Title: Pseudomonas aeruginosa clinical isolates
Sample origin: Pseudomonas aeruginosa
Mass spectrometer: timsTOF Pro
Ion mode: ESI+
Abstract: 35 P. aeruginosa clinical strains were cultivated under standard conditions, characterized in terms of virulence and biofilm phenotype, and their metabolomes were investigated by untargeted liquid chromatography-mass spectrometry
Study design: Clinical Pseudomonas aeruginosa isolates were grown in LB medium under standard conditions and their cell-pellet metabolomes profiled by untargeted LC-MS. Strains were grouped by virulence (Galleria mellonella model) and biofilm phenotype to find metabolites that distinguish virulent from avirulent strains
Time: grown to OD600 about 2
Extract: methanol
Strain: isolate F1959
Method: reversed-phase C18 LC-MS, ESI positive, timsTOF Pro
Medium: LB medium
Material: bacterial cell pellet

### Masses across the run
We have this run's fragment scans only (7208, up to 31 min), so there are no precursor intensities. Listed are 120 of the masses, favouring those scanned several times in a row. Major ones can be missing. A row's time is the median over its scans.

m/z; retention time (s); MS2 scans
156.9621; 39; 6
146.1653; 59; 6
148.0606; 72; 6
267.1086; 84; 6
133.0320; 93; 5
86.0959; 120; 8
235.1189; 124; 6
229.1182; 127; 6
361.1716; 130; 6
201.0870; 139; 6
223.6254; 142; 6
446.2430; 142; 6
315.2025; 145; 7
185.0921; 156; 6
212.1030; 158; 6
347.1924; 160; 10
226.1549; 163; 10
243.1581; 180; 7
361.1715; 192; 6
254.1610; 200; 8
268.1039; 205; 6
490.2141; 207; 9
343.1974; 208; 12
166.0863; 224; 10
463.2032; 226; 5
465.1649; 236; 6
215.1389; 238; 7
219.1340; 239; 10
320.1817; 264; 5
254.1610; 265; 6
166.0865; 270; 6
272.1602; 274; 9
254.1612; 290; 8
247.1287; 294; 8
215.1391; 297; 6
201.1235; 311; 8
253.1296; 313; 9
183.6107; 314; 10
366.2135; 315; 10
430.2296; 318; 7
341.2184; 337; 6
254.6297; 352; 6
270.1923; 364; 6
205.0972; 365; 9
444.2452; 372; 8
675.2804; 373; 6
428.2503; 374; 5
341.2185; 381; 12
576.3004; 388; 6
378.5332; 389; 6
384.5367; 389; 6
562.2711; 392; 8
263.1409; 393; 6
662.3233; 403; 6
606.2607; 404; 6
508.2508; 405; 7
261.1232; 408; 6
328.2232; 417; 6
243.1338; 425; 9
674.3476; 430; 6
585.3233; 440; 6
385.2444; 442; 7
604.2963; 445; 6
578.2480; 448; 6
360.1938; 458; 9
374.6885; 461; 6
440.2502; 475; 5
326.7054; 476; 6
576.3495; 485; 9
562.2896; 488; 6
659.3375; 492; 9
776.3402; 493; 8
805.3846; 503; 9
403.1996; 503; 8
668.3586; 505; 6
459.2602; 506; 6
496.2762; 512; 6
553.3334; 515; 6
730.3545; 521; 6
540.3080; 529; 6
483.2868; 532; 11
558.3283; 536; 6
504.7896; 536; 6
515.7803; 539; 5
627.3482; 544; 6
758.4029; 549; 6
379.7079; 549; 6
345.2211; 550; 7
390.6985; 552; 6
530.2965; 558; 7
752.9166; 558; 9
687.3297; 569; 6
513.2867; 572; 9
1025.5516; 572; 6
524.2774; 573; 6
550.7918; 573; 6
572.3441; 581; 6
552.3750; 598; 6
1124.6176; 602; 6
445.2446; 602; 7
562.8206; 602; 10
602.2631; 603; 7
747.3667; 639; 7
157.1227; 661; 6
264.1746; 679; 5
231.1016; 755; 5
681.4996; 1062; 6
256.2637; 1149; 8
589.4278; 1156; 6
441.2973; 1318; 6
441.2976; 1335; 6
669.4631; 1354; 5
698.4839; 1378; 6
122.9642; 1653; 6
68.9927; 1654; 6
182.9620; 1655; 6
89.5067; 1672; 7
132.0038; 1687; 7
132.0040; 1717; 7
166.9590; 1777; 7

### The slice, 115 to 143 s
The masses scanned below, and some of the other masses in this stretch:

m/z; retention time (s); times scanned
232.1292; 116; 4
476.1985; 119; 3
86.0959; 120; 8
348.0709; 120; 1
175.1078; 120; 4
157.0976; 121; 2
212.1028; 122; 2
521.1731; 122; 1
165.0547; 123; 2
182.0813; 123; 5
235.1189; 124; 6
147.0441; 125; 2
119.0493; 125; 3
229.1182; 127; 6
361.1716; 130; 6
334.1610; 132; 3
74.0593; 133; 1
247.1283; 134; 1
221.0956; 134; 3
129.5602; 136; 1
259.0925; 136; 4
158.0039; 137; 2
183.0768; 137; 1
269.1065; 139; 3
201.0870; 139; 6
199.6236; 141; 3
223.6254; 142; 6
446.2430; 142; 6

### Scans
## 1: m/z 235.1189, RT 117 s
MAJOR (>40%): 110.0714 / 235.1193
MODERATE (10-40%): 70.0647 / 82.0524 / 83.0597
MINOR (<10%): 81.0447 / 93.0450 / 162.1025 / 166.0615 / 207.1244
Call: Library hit: Cyclo(his-pro); C11H14N4O2; [M+H]+; O=C1NC(Cc2cnc[nH]2)C(=O)N2CCCC12. Class: Carboxylic acids and derivatives.
Peaks: 235.1193 precursor; 207.1244 C10H15N4O+ loss of CO; 166.0615 C7H8N3O2+ loss of C4H7N; 162.1025 C9H12N3+ loss of C2H3NO2; 110.0714 C5H8N3+; 93.0450 C5H5N2+; 83.0597 C4H7N2+; 81.0447 C4H5N2+; 70.0647 C4H8N+

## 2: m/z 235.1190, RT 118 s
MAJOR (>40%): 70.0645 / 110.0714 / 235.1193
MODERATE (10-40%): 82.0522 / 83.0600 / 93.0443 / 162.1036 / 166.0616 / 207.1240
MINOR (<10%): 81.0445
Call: [M+H]+ of Cyclo(his-pro) (C11H14N4O2); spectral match. N1C(=O)C2CCCN2C(=O)C1Cc1cnc[nH]1. Belongs to Carboxylic acids and derivatives.
Peaks: 235.1193 precursor; 207.1240 C10H15N4O+ loss of CO; 166.0616 C7H8N3O2+ loss of C4H7N; 162.1036 C9H12N3+ loss of C2H3NO2; 110.0714 C5H8N3+; 93.0443 C5H5N2+; 83.0600 C4H7N2+; 81.0445 C4H5N2+; 70.0645 C4H8N+

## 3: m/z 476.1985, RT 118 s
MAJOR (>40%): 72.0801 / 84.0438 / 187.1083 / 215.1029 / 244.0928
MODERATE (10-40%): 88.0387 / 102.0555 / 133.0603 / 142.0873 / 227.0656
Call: Ion C18H30N5O10+, likely [M+H]+ of C18H29N5O10; structure open. Class: Polypeptides.
Peaks: 244.0928 C9H14N3O5+; 227.0656 C9H11N2O5+; 215.1029 C9H15N2O4+; 187.1083 C8H15N2O3+; 142.0873 C7H12NO2+; 133.0603 C4H9N2O3+; 102.0555 C4H8NO2+; 88.0387 C3H6NO2+; 84.0438 C4H6NO+; 72.0801 C4H10N+
Possible structures for C18H29N5O10 [M+H]+ (probability): CC(C)C(NC(=O)C(N)CC(=O)O)C(=O)NC(CCC(=O)O)C(=O)NC(CC(N)=O)C(=O)O (in silico): 0.20; something else: 0.80

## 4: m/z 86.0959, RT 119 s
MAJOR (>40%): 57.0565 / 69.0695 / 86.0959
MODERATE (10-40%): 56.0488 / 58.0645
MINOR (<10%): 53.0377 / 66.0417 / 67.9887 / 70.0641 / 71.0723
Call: Ion C5H12N+, likely [M+H]+ of C5H11N; structure open.
Peaks: 86.0959 precursor; 69.0695 C5H9+ loss of NH3; 58.0645 C3H8N+ loss of C2H4; 56.0488 C3H6N+ loss of C2H6
Possible structures for C5H11N [M+H]+ (probability): pentan-2-imine, CCCC(C)=N: 0.12; 2-methylbutan-1-imine, CCC(C)C=N: 0.07; something else: 0.81

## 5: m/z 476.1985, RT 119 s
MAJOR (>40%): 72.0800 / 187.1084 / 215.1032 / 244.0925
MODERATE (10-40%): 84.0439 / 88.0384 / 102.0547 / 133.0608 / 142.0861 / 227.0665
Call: Ion C18H30N5O10+, likely [M+H]+ of C18H29N5O10; structure open. Class: Polypeptides.
Peaks: 244.0925 C9H14N3O5+; 227.0665 C9H11N2O5+; 215.1032 C9H15N2O4+; 187.1084 C8H15N2O3+; 142.0861 C7H12NO2+; 133.0608 C4H9N2O3+; 102.0547 C4H8NO2+; 84.0439 C4H6NO+; 72.0800 C4H10N+
Possible structures for C18H29N5O10 [M+H]+ (probability): CC(C)C(NC(=O)C(N)CC(=O)O)C(=O)NC(CCC(=O)O)C(=O)NC(CC(N)=O)C(=O)O (in silico): 0.20; something else: 0.80

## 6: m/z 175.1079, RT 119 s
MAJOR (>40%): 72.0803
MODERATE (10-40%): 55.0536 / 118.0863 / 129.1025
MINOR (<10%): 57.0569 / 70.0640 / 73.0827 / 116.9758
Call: Level 2: Gly-Val | C7H14N2O3 | [M+H]+ | CC(C)C(N=C(O)CN)C(=O)O. Class: Organic acids and derivatives > Carboxylic acids and derivatives.
Peaks: 129.1025 C6H13N2O+ loss of CH2O2; 118.0863 C5H12NO2+ loss of C2H3NO; 72.0803 C4H10N+ valine immonium; 55.0536 C4H7+

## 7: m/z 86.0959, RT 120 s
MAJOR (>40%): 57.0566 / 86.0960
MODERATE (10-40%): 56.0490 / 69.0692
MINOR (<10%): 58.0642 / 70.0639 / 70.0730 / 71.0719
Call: Ion formula C5H12N+; adduct and structure open. Possibly formed in the source.
Peaks: 86.0960 precursor; 69.0692 C5H9+ loss of NH3; 58.0642 C3H8N+ loss of C2H4; 56.0490 C3H6N+ loss of C2H6

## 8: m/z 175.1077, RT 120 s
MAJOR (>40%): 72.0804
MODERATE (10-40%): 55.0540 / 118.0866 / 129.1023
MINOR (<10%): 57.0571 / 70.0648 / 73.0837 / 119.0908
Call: Gly-Val, C7H14N2O3, [M+H]+, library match (level 2). SMILES CC(C)C(N=C(O)CN)C(=O)O. Class: Carboxylic acids and derivatives.
Peaks: 129.1023 C6H13N2O+ loss of CH2O2; 118.0866 C5H12NO2+ loss of C2H3NO; 72.0804 C4H10N+ valine immonium; 55.0540 C4H7+

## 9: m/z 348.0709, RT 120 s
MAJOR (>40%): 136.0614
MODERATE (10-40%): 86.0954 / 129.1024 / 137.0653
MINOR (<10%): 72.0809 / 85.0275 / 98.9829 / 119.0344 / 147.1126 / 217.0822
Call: Ion C10H15N5O7P+, likely [M+H]+ of C10H14N5O7P; structure open.
Peaks: 129.1024 C6H13N2O+; 72.0809 C4H10N+
Possible structures for C10H14N5O7P [M+H]+ (probability): 2'-Adenylic acid, Nc1ncnc2c1ncn2C1OC(CO)C(O)C1OP(=O)(O)O: 0.24; 3'-AMP, Nc1ncnc2c1ncn2C1OC(CO)C(OP(=O)(O)O)C1O: 0.08; N=c1ncn(C2OC(COP(=O)(O)O)C(O)C2O)c2nc[nH]c12: 0.05; something else: 0.63

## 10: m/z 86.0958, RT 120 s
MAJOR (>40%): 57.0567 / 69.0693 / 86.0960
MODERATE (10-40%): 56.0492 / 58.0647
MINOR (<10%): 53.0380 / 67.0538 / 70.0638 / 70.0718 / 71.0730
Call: Ion C5H12N+, likely [M+H]+ of C5H11N; structure open.
Peaks: 86.0960 precursor; 69.0693 C5H9+ loss of NH3; 58.0647 C3H8N+ loss of C2H4; 56.0492 C3H6N+ loss of C2H6
Possible structures for C5H11N [M+H]+ (probability): pentan-2-imine, CCCC(C)=N: 0.12; 2-methylbutan-1-imine, CCC(C)C=N: 0.07; something else: 0.81

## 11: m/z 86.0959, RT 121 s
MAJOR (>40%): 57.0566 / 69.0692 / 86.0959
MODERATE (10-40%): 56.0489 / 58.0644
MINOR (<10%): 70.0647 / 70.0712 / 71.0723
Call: Ion formula C5H12N+; adduct and structure open. Possibly formed in the source.
Peaks: 86.0959 precursor; 70.0647 C4H8N+ loss of CH4; 69.0692 C5H9+ loss of NH3; 58.0644 C3H8N+ loss of C2H4; 56.0489 C3H6N+ loss of C2H6

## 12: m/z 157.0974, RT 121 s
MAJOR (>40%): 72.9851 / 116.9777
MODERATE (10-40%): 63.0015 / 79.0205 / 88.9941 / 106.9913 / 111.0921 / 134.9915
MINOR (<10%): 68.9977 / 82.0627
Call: Ion formula C7H13N2O2+; adduct and structure open. Another ion of the same compound would help confirm this. Much of the strong signal is not assigned to this ion.

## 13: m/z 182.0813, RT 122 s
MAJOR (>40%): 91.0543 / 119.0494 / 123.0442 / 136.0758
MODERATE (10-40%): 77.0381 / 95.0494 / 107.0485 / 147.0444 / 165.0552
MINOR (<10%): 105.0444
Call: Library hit: Tyrosine; C9H11NO3; [M+H]+; NC(Cc1ccc(O)cc1)C(=O)O. Compound class: Carboxylic acids and derivatives.
Peaks: 165.0552 C9H9O3+ loss of NH3; 147.0444 C9H7O2+ loss of H2O + NH3; 136.0758 C8H10NO+ tyrosine immonium; 123.0442 C7H7O2+ loss of C2H5NO; 119.0494 C8H7O+ loss of CH5NO2; 107.0485 C7H7O+ hydroxybenzyl; 95.0494 C6H7O+ (*c1ccc(O)cc1); 91.0543 C7H7+ benzyl/tropylium; 77.0381 C6H5+ phenyl

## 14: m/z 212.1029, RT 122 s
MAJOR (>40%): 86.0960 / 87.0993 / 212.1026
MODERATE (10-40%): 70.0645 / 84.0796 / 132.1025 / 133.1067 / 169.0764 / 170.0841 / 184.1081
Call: Ion C9H14N3O3+, likely [M+H]+ of C9H13N3O3; structure open.

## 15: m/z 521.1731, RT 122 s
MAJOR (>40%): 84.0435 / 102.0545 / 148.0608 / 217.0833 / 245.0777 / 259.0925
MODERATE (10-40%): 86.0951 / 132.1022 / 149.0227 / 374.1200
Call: Ion C19H29N4O13+, likely [M+H]+ of C19H28N4O13; structure open. Class: Polypeptides.
Peaks: 374.1200 C14H20N3O9+; 259.0925 C10H15N2O6+; 245.0777 C9H13N2O6+; 149.0227 C8H5O3+; 148.0608 C5H10NO4+; 132.1022 C6H14NO2+; 102.0545 C4H8NO2+
Possible structures for C19H28N4O13 [M+H]+ (probability): NC(CC(=O)O)C(=O)NC(CCC(=O)O)C(=O)NC(CCC(=O)O)C(=O)NC(CCC(=O)O)C(=O)O (in silico): 0.07; NC(CC(=O)NC(CCC(=O)O)C(=O)NC(CCC(=O)O)C(=O)NC(CCC(=O)O)C(=O)O)C(=O)O (in silico): 0.03; something else: 0.90

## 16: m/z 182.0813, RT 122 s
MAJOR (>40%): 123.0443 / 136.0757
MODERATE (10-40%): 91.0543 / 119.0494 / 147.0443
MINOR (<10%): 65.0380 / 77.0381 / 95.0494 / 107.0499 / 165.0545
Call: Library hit: Tyrosine; C9H11NO3; [M+H]+; c1cc(CC(N)C(=O)O)ccc1O. (Organic acids and derivatives / Carboxylic acids and derivatives).
Peaks: 165.0545 C9H9O3+ loss of NH3; 147.0443 C9H7O2+ loss of H2O + NH3; 136.0757 C8H10NO+ loss of CH2O2; 123.0443 C7H7O2+ loss of C2H5NO; 119.0494 C8H7O+ loss of CH5NO2; 107.0499 C7H7O+ loss of C2H5NO2; 95.0494 C6H7O+ loss of C3H5NO2; 91.0543 C7H7+ loss of C2H5NO3; 77.0381 C6H5+; 65.0380 C5H5+

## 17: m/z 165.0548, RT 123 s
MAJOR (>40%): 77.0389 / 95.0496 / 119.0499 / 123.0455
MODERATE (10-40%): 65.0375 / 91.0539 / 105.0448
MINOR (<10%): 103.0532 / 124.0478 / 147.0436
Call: Elutes with scan 13, and together they fit one molecule, C9H11NO3, as [M+H]+ there and [M+H-NH3]+ here. The ion is then C9H9O3+.
Peaks: 147.0436 C9H7O2+ loss of H2O; 119.0499 C8H7O+ loss of CH2O2; 95.0496 C6H7O+ loss of C3H2O2; 91.0539 C7H7+ loss of C2H2O3; 77.0389 C6H5+ loss of C3H4O3

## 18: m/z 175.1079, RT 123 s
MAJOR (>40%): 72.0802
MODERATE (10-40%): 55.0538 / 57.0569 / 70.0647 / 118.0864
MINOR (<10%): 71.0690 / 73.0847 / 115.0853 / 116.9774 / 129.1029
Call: [M+H]+ of C7H14N2O3. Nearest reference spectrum Gly-Val, CC(C)C(N=C(O)CN)C(=O)O; the fit is partial, so an isomer is as likely. (Organic acids and derivatives / Carboxylic acids and derivatives).
Peaks: 129.1029 C6H13N2O+ loss of CH2O2; 118.0864 C5H12NO2+ loss of C2H3NO; 72.0802 C4H10N+; 55.0538 C4H7+

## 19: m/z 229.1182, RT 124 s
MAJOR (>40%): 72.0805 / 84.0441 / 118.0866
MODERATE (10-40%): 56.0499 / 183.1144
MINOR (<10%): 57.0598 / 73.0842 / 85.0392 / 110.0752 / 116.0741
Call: Ion formula C10H17N2O4+; adduct and structure open. Class: Carboxylic acids and derivatives.
Peaks: 118.0866 C5H12NO2+; 85.0392 C3H5N2O+; 84.0441 C4H6NO+; 72.0805 C4H10N+; 56.0499 C3H6N+
Possible structures for C10H16N2O4 [M+H]+ (probability): Pyroglutamylvaline, CC(C)C(NC(=O)C1CCC(=O)N1)C(=O)O: 0.29; 3-(3,6-dioxo-5-propan-2-ylpiperazin-2-yl)propanoic acid, CC(C)C1NC(=O)C(CCC(=O)O)NC1=O: 0.07; something else: 0.64

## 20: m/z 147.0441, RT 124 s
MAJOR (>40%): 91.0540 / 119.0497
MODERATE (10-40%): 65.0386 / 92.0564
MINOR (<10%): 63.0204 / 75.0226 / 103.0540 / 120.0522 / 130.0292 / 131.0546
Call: Ion formula C9H7O2+; adduct and structure open. Possibly formed in the source.
Peaks: 119.0497 C8H7O+ loss of CO; 103.0540 C8H7+ loss of CO2; 91.0540 C7H7+ loss of C2O2; 65.0386 C5H5+ loss of C4H2O2

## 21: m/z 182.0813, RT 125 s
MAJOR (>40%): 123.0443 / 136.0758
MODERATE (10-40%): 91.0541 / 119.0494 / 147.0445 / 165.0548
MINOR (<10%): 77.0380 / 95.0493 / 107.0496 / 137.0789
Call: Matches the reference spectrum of Tyrosine. Formula C9H11NO3, ion [M+H]+, structure NC(Cc1ccc(O)cc1)C(=O)O. Class: Carboxylic acids and derivatives.
Peaks: 165.0548 C9H9O3+ loss of NH3; 147.0445 C9H7O2+ loss of H2O + NH3; 136.0758 C8H10NO+ loss of CH2O2; 123.0443 C7H7O2+ loss of C2H5NO; 119.0494 C8H7O+ loss of CH5NO2; 107.0496 C7H7O+ loss of C2H5NO2; 95.0493 C6H7O+ loss of C3H5NO2; 91.0541 C7H7+ loss of C2H5NO3; 77.0380 C6H5+

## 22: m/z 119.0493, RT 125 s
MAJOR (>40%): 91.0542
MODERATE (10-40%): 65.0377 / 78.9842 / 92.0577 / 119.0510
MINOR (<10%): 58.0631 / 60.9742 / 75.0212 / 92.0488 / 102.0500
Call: Ion formula C8H7O+; adduct and structure open. This scan alone may not settle the call.
Peaks: 91.0542 C7H7+ loss of CO; 65.0377 C5H5+ loss of C3H2O
Possible structures (probability): Benzofuran, c1ccc2occc2c1 as [M+H]+: 0.10; Phenylacetic acid, O=C(O)Cc1ccccc1 as [M+H-H2O]+: 0.07; 1H-2-benzofuran-2-ium, C1=[O+]Cc2ccccc21 as [M]+: 0.05; something else: 0.78

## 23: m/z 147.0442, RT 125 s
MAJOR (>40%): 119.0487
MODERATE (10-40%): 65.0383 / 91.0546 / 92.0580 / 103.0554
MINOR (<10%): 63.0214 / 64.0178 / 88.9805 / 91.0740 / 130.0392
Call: Ion formula C9H7O2+; adduct and structure open. This scan alone may not settle the call.
Peaks: 119.0487 C8H7O+ loss of CO; 91.0546 C7H7+ loss of C2O2; 65.0383 C5H5+ loss of C4H2O2

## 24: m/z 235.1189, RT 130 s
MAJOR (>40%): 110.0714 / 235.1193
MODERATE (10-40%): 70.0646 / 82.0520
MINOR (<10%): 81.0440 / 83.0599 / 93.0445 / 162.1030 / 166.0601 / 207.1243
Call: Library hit: Cyclo(his-pro); C11H14N4O2; [M+H]+; O=C1NC(Cc2cnc[nH]2)C(=O)N2CCCC12. (Organic acids and derivatives > Carboxylic acids and derivatives).
Peaks: 235.1193 precursor; 207.1243 C10H15N4O+ loss of CO; 162.1030 C9H12N3+ loss of C2H3NO2; 110.0714 C5H8N3+; 93.0445 C5H5N2+; 83.0599 C4H7N2+; 81.0440 C4H5N2+; 70.0646 C4H8N+

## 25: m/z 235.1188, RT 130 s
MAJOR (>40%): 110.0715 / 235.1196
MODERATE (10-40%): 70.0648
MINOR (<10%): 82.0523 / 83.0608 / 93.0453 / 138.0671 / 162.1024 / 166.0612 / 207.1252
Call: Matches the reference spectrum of Cyclo(his-pro). Formula C11H14N4O2, ion [M+H]+, structure O=C1NC(Cc2cnc[nH]2)C(=O)N2CCCC12. Isomers are not excluded. Compound class: Organic acids and derivatives / Carboxylic acids and derivatives.
Peaks: 235.1196 precursor; 207.1252 C10H15N4O+ loss of CO; 166.0612 C7H8N3O2+ loss of C4H7N; 162.1024 C9H12N3+ loss of C2H3NO2; 138.0671 C6H8N3O+ loss of C5H7NO; 110.0715 C5H8N3+; 93.0453 C5H5N2+; 83.0608 C4H7N2+; 70.0648 C4H8N+

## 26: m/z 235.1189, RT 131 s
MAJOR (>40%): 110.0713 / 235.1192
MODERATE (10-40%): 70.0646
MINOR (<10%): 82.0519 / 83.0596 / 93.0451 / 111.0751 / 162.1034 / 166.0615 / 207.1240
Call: Cyclo(his-pro), C11H14N4O2, [M+H]+, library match (level 2). SMILES O=C1NC(Cc2cnc[nH]2)C(=O)N2CCCC12. Compound class: Organic acids and derivatives > Carboxylic acids and derivatives.
Peaks: 235.1192 precursor; 207.1240 C10H15N4O+ loss of CO; 166.0615 C7H8N3O2+ loss of C4H7N; 162.1034 C9H12N3+ loss of C2H3NO2; 110.0713 C5H8N3+; 93.0451 C5H5N2+; 83.0596 C4H7N2+; 70.0646 C4H8N+

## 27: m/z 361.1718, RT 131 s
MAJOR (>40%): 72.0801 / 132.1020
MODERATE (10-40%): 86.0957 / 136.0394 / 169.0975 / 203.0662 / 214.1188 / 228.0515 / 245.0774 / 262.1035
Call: Tentatively Val-Asn-Glu, CC(C)C(N)C(=O)NC(CC(N)=O)C(=O)NC(CCC(=O)O)C(=O)O or a related isomer (C14H24N4O7, [M+H]+).
Peaks: 262.1035 C9H16N3O6+ loss of C5H9NO; 245.0774 C9H13N2O6+; 228.0515 C9H10NO6+; 214.1188 C9H16N3O3+; 203.0662 C7H11N2O5+; 169.0975 C8H13N2O2+; 136.0394 C7H6NO2+; 132.1020 C6H14NO2+; 86.0957 C5H12N+; 72.0801 C4H10N+
Possible structures for C14H24N4O7 [M+H]+ (probability): Val-Asn-Glu, CC(C)C(N)C(=O)NC(CC(N)=O)C(=O)NC(CCC(=O)O)C(=O)O: 0.42; something else: 0.58

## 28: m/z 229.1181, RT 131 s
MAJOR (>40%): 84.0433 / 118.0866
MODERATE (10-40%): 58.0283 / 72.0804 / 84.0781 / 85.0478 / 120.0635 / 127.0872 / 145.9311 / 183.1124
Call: Ion C10H17N2O4+, likely [M+H]+ of C10H16N2O4; structure open.

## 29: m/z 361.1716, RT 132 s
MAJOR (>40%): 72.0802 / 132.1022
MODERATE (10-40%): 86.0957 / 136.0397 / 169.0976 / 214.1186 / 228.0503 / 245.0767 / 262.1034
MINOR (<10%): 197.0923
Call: Tentatively Val-Asn-Glu, CC(C)C(N)C(=O)NC(CC(N)=O)C(=O)NC(CCC(=O)O)C(=O)O or a related isomer (C14H24N4O7, [M+H]+).
Peaks: 262.1034 C9H16N3O6+ loss of C5H9NO; 245.0767 C9H13N2O6+; 228.0503 C9H10NO6+; 214.1186 C9H16N3O3+; 197.0923 C9H13N2O3+; 169.0976 C8H13N2O2+; 136.0397 C7H6NO2+; 132.1022 C6H14NO2+; 86.0957 C5H12N+; 72.0802 C4H10N+
Possible structures for C14H24N4O7 [M+H]+ (probability): Val-Asn-Glu, CC(C)C(N)C(=O)NC(CC(N)=O)C(=O)NC(CCC(=O)O)C(=O)O: 0.42; something else: 0.58

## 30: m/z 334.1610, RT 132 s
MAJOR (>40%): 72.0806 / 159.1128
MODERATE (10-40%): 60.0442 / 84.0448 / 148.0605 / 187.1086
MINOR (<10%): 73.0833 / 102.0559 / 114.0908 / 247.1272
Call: Tentatively Ser-Val-Glu, CC(C)C(NC(=O)C(N)CO)C(=O)NC(CCC(=O)O)C(=O)O or a related isomer (C13H23N3O7, [M+H]+). Class: Polypeptides.
Peaks: 187.1086 C8H15N2O3+; 159.1128 C7H15N2O2+; 148.0605 C5H10NO4+; 114.0908 C6H12NO+; 102.0559 C4H8NO2+; 84.0448 C4H6NO+; 72.0806 C4H10N+; 60.0442 C2H6NO+

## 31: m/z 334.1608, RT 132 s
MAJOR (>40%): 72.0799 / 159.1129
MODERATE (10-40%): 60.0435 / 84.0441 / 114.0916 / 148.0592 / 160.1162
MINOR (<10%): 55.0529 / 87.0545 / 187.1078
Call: Ion C13H24N3O7+, likely [M+H]+ of C13H23N3O7; structure open. This scan alone may not settle the call.
Peaks: 187.1078 C8H15N2O3+; 159.1129 C7H15N2O2+; 114.0916 C6H12NO+; 87.0545 C3H7N2O+; 84.0441 C4H6NO+; 72.0799 C4H10N+; 60.0435 C2H6NO+
Possible structures for C13H23N3O7 [M+H]+ (probability): Ser-Val-Glu, CC(C)C(NC(=O)C(N)CO)C(=O)NC(CCC(=O)O)C(=O)O: 0.47; something else: 0.53

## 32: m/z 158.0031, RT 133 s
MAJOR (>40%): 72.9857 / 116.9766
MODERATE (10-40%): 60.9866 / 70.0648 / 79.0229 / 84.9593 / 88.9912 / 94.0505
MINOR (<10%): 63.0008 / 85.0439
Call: Likely inorganic or metal-containing ion.

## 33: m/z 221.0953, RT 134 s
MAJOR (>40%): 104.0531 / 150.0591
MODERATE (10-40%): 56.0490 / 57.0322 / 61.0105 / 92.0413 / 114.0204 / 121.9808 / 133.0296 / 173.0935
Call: Ion C8H17N2O3S+, likely [M+H]+ of C8H16N2O3S; structure open. Class: Carboxylic acids and derivatives. This scan alone may not settle the call.
Peaks: 150.0591 C5H12NO2S+ loss of C3H5NO; 104.0531 C4H10NS+; 61.0105 C2H5S+; 56.0490 C3H6N+

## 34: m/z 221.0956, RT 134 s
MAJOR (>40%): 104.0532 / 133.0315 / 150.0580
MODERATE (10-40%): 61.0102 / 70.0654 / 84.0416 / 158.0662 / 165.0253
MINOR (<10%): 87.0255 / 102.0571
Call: [M+H]+ of C8H16N2O3S; probably Alanyl-methionine, CSCCC(NC(=O)C(C)N)C(=O)O or a near isomer. Class: Carboxylic acids and derivatives.
Peaks: 150.0580 C5H12NO2S+ loss of C3H5NO; 133.0315 C5H9O2S+ loss of C3H8N2O; 104.0532 C4H10NS+; 87.0255 C4H7S+; 70.0654 C4H8N+; 61.0102 C2H5S+

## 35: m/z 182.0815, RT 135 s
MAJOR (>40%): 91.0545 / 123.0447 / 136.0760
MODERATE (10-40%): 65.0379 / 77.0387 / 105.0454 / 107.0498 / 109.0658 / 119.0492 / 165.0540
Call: Level 3: C9H11NO3 | [M+H]+ | Tyrosine or isomer | c1cc(O)ccc1CC(N)C(=O)O Ambiguous: 3-Hydroxyphenylalanine (NC(Cc1cccc(O)c1)C(=O)O) fits too. (Carboxylic acids and derivatives).
Peaks: 165.0540 C9H9O3+ loss of NH3; 136.0760 C8H10NO+ loss of CH2O2; 123.0447 C7H7O2+ loss of C2H5NO; 119.0492 C8H7O+ loss of CH5NO2; 109.0658 C7H9O+ loss of C2H3NO2; 107.0498 C7H7O+ loss of C2H5NO2; 91.0545 C7H7+ loss of C2H5NO3; 77.0387 C6H5+; 65.0379 C5H5+

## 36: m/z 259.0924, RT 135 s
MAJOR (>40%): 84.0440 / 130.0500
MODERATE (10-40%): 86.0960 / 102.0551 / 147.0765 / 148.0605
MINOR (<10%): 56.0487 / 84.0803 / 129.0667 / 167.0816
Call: Ion formula C10H15N2O6+; adduct and structure open. Class: Carboxylic acids and derivatives.
Peaks: 148.0605 C5H10NO4+; 147.0765 C5H11N2O3+; 130.0500 C5H8NO3+; 102.0551 C4H8NO2+; 86.0960 C5H12N+; 84.0803 C5H10N+; 84.0440 C4H6NO+; 56.0487 C3H6N+

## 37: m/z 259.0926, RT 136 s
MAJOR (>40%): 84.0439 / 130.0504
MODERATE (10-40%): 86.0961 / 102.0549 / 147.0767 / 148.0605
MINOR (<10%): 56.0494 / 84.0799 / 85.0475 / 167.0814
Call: Ion formula C10H15N2O6+; adduct and structure open. Class: Carboxylic acids and derivatives.
Peaks: 148.0605 C5H10NO4+; 147.0767 C5H11N2O3+; 130.0504 C5H8NO3+; 102.0549 C4H8NO2+; 86.0961 C5H12N+; 84.0799 C5H10N+; 84.0439 C4H6NO+; 56.0494 C3H6N+
Possible structures (probability): PyroGlu-Glu, O=C(O)CCC(NC(=O)C1CCC(=O)N1)C(=O)O as [M+H]+: 0.16; Glu-glu, NC(CCC(=O)O)C(=O)NC(CCC(=O)O)C(=O)O as [M+H-H2O]+: 0.05; something else: 0.79

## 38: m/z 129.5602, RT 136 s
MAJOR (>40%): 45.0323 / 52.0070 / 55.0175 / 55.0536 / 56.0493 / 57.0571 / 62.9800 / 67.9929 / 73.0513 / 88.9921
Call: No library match. No confident formula.

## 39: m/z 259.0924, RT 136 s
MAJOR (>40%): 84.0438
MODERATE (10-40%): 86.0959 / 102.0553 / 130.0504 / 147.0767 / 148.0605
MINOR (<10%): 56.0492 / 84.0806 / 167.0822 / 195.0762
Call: Ion formula C10H15N2O6+; adduct and structure open. Class: Carboxylic acids and derivatives.
Peaks: 148.0605 C5H10NO4+; 147.0767 C5H11N2O3+; 130.0504 C5H8NO3+; 102.0553 C4H8NO2+; 86.0959 C5H12N+; 84.0438 C4H6NO+
Possible structures (probability): PyroGlu-Glu, O=C(O)CCC(NC(=O)C1CCC(=O)N1)C(=O)O as [M+H]+: 0.16; Glu-glu, NC(CCC(=O)O)C(=O)NC(CCC(=O)O)C(=O)O as [M+H-H2O]+: 0.05; something else: 0.79

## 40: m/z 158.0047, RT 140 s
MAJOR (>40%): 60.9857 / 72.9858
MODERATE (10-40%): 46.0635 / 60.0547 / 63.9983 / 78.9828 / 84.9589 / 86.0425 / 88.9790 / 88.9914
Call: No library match. No confident formula.

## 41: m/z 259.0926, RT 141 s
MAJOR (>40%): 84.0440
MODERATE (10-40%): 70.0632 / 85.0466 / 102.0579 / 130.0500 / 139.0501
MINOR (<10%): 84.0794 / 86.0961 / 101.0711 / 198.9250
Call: Ion C10H15N2O6+, likely [M+H]+ of C10H14N2O6; structure open. Class: Carboxylic acids and derivatives.
Peaks: 139.0501 C6H7N2O2+; 130.0500 C5H8NO3+; 101.0711 C4H9N2O+; 86.0961 C5H12N+; 84.0440 C4H6NO+

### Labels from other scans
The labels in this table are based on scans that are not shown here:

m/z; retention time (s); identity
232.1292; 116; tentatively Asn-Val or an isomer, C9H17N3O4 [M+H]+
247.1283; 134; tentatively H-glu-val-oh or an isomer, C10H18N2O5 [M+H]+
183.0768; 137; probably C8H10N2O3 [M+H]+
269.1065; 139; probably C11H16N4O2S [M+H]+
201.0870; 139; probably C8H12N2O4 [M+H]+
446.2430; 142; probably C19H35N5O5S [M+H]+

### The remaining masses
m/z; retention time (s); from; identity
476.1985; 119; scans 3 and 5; probably C18H29N5O10 [M+H]+
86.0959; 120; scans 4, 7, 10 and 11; probably C5H11N [M+H]+
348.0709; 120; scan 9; probably C10H14N5O7P [M+H]+
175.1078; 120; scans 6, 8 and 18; putatively Gly-Val, C7H14N2O3 [M+H]+
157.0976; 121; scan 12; probably C7H13N2O2+ (the spectrum may be mixed)
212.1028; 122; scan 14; probably C9H13N3O3 [M+H]+
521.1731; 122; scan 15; probably C19H28N4O13 [M+H]+
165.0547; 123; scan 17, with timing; probably [M+H-NH3]+ of the molecule that gives 182.0813 (putatively Tyrosine)
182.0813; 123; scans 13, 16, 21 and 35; putatively Tyrosine, C9H11NO3 [M+H]+
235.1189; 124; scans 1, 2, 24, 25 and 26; putatively Cyclo(his-pro), C11H14N4O2 [M+H]+
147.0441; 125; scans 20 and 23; C9H7O2+
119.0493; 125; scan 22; probably C8H7O+
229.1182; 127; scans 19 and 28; probably C10H16N2O4 [M+H]+
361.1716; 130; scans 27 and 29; tentatively Val-Asn-Glu or an isomer, C14H24N4O7 [M+H]+
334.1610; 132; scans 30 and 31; tentatively Ser-Val-Glu or an isomer, C13H23N3O7 [M+H]+
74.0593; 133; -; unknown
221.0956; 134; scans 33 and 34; likely Alanyl-methionine or an isomer, C8H16N2O3S [M+H]+
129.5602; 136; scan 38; unknown
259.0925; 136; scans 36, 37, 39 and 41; probably C10H14N2O6 [M+H]+
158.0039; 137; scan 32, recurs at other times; probably an inorganic or metal-containing ion (perhaps background, or a peak's tail)
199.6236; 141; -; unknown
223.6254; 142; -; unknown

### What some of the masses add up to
- At 123 s, 2 masses probably come from one molecule, putatively Tyrosine (C9H11NO3): 182.0813 [M+H]+ and 165.0547 [M+H-NH3]+.